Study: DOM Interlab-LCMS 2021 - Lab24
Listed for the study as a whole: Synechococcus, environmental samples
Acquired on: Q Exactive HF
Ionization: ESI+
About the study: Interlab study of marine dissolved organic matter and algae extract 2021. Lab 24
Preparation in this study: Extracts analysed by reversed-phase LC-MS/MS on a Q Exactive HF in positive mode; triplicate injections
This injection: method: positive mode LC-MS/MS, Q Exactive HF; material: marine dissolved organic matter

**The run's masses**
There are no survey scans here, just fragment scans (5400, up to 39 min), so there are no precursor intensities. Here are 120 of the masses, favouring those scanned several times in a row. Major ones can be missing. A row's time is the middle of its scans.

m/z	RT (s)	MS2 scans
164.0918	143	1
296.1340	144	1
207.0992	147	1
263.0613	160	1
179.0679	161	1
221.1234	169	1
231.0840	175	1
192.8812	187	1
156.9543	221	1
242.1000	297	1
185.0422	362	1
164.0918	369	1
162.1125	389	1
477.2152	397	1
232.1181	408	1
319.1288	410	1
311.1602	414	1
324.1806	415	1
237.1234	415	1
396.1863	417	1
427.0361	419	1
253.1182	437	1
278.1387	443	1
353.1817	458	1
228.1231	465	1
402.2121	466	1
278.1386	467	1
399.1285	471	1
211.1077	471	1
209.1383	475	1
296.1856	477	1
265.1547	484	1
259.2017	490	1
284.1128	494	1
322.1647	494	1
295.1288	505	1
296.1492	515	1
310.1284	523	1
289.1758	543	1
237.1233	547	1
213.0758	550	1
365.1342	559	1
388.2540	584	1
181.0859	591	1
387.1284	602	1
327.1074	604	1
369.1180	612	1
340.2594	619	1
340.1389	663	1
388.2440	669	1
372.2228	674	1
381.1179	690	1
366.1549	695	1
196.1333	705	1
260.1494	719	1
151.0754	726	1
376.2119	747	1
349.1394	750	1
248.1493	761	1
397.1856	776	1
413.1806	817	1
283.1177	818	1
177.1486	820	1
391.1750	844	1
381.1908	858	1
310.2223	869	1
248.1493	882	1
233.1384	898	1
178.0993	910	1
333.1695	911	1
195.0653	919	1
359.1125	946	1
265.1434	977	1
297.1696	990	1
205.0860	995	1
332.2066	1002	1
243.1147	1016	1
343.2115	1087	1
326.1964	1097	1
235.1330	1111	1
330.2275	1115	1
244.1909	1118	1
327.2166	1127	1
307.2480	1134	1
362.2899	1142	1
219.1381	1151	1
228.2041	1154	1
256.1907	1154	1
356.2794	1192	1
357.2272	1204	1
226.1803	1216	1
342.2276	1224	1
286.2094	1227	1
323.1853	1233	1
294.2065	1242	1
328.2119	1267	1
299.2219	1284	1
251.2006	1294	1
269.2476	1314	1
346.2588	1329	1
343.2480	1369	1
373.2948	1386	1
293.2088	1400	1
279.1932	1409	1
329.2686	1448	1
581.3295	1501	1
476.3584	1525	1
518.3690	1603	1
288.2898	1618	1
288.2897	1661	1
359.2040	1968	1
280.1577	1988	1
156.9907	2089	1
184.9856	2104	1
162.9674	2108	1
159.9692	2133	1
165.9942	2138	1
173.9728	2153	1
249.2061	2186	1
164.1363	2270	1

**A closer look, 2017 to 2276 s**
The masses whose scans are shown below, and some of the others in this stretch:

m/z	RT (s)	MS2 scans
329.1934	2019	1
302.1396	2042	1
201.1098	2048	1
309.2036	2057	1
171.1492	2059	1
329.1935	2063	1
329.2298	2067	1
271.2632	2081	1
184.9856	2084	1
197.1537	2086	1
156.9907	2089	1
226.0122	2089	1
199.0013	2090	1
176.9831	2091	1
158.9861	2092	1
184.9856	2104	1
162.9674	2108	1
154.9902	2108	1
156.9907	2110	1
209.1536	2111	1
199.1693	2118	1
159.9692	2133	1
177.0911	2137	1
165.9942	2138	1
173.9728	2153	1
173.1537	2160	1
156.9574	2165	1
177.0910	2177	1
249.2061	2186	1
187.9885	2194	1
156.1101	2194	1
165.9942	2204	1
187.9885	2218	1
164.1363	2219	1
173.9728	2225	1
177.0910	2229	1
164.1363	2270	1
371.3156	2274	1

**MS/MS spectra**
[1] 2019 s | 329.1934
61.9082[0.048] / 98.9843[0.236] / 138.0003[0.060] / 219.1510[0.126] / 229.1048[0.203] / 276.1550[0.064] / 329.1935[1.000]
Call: Tentative composition C15H30NaO6+. (p = 0.58).
Peak assignments: 329.1935 precursor | 229.1048 C9H18NaO5+ loss of C6H12O
Chance of each structure for C15H30O6 [M+Na]+: 16% CCCCCCCCCOC1OC(CO)C(O)C(O)C1O | 84% none of these

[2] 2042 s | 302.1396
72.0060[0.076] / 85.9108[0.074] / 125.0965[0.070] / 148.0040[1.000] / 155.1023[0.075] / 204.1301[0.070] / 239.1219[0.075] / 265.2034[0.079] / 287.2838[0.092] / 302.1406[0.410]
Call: Tentative composition C12H25NNaO4S+. (p = 0.64).
Peak assignments: 302.1406 precursor | 125.0965 C8H13O+
Chance of each structure for C12H25NO4S [M+Na]+: 8% Tau-C10:0, CCCCCCCCCC(=O)NCCS(=O)(=O)O | 92% none of these

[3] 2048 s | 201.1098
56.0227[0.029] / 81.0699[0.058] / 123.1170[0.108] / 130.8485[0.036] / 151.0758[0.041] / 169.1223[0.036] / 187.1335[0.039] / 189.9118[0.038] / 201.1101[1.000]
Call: Tentative composition C8H18NaO4+. This spectrum alone may not be enough to confirm it.

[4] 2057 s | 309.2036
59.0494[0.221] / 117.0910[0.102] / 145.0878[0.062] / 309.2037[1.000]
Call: C16H30NaO4+; most likely C16H30O4 as [M+Na]+. No structure assigned. This ion alone may not settle the call. (p = 0.71).
Peak assignments: 309.2037 precursor | 117.0910 C6H13O2+ loss of C10H17NaO2 | 59.0494 C3H7O+

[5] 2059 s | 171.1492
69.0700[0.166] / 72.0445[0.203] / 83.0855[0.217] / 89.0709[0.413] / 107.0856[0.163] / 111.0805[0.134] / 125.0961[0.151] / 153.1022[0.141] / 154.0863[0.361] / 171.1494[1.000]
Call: C9H19N2O+; most likely C9H18N2O as [M+H]+. No structure assigned. (p = 0.80).
Peak assignments: 171.1494 precursor | 125.0961 C8H13O+ loss of CH6N2 | 111.0805 C7H11O+ loss of C2H8N2 | 107.0856 C8H11+ | 89.0709 C3H9N2O+ loss of C6H10 | 83.0855 C6H11+ loss of C3H8N2O | 72.0445 C3H6NO+ loss of C6H13N | 69.0700 C5H9+ loss of C4H10N2O

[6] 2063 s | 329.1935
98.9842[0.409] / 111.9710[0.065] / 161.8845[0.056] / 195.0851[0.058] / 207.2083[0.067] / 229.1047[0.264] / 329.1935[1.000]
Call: Tentative composition C15H30NaO6+. (p = 0.58).
Peak assignments: 329.1935 precursor | 229.1047 C9H18NaO5+ loss of C6H12O

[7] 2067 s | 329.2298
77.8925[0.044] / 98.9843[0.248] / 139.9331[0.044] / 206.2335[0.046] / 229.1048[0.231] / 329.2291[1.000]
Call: Tentative formulas, best first: C16H34NaO5+, score 0.08.

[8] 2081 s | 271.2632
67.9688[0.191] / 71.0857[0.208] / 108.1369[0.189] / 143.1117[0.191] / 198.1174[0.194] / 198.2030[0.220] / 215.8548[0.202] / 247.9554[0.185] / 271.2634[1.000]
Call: Ion formula C17H35O2+; adduct and structure open. A better scan would help confirm this.

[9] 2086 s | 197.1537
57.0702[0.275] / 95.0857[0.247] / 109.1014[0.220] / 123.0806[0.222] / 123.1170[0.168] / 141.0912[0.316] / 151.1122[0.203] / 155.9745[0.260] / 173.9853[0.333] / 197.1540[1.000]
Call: Ion formula C12H21O2+; adduct and structure open. (p = 1.00).
Peak assignments: 197.1540 precursor | 151.1122 C10H15O+ loss of C2H6O | 141.0912 C8H13O2+ loss of C4H8 | 123.1170 C9H15+ loss of C3H6O2 | 123.0806 C8H11O+ loss of C4H10O | 109.1014 C8H13+ loss of C4H8O2 | 95.0857 C7H11+ loss of C5H10O2 | 57.0702 C4H9+ loss of C8H12O2

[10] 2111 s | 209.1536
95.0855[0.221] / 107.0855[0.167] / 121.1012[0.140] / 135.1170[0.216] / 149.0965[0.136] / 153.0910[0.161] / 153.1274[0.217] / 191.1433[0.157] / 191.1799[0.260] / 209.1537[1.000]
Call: Ion formula C13H21O2+; adduct and structure open. (p = 1.00).
Peak assignments: 209.1537 precursor | 191.1433 C13H19O+ loss of H2O | 153.1274 C10H17O+ loss of C3H4O | 153.0910 C9H13O2+ loss of C4H8 | 149.0965 C10H13O+ loss of C3H8O | 135.1170 C10H15+ loss of C3H6O2 | 121.1012 C9H13+ loss of C4H8O2 | 107.0855 C8H11+ loss of C5H10O2 | 95.0855 C7H11+ loss of C6H10O2

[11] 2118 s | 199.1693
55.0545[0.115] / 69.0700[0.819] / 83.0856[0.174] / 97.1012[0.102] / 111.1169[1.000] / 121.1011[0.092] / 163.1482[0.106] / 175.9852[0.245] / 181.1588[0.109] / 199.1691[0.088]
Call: C12H23O2+; most likely C12H22O2 as [M+H]+. No structure assigned. (p = 0.82).
Peak assignments: 199.1691 precursor | 181.1588 C12H21O+ loss of H2O | 163.1482 C12H19+ loss of 2 H2O | 121.1011 C9H13+ | 111.1169 C8H15+ loss of C4H8O2 | 97.1012 C7H13+ loss of C5H10O2 | 83.0856 C6H11+ loss of C6H12O2 | 69.0700 C5H9+ loss of C7H14O2 | 55.0545 C4H7+ loss of C8H16O2

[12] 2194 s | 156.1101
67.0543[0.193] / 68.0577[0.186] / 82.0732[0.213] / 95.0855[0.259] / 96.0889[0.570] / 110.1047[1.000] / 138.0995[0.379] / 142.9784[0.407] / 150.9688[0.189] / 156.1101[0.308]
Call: Ion formula C9H15O2+; adduct and structure open. What was isolated is the M+1 isotope of that ion.

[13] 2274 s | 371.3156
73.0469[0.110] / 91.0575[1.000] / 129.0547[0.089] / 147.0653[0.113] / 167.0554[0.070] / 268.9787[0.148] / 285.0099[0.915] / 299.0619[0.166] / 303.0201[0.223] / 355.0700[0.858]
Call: Ion formula C22H43O4+; adduct and structure open. Some main peaks are unassigned, so the spectrum may be mixed.

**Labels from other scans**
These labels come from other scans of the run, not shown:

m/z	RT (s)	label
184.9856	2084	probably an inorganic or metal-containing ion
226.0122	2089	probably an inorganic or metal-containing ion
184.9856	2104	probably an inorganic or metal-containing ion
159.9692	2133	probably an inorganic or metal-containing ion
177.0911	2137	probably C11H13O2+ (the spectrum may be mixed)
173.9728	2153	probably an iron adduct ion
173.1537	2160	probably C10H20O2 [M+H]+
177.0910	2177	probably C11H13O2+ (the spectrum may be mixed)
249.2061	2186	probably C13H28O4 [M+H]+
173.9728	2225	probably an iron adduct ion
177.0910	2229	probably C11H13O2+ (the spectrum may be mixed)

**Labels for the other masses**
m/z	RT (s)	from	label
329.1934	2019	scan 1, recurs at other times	tentatively C15H30NaO6+ (perhaps background, or a peak's tail)
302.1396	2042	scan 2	tentatively C12H25NNaO4S+
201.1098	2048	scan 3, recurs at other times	tentatively C8H18NaO4+ (perhaps background, or a peak's tail)
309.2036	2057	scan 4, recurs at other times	probably C16H30O4 [M+Na]+ (perhaps background, or a peak's tail)
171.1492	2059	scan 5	probably C9H18N2O [M+H]+
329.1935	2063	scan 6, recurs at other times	tentatively C15H30NaO6+ (perhaps background, or a peak's tail)
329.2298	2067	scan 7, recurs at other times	unknown (perhaps background, or a peak's tail)
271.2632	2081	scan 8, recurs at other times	probably C17H35O2+ (perhaps background, or a peak's tail)
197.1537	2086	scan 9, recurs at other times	C12H21O2+ (perhaps background, or a peak's tail)
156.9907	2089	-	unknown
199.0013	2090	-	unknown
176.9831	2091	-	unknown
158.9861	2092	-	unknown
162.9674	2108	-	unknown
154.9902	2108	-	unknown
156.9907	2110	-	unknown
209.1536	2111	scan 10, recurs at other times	C13H21O2+ (perhaps background, or a peak's tail)
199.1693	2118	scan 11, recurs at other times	probably C12H22O2 [M+H]+ (perhaps background, or a peak's tail)
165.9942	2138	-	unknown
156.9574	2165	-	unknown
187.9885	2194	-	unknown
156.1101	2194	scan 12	perhaps an isotope peak of C9H15O2+
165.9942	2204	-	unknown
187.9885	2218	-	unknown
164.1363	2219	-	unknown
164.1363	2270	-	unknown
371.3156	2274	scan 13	probably C22H43O4+ (the spectrum may be mixed)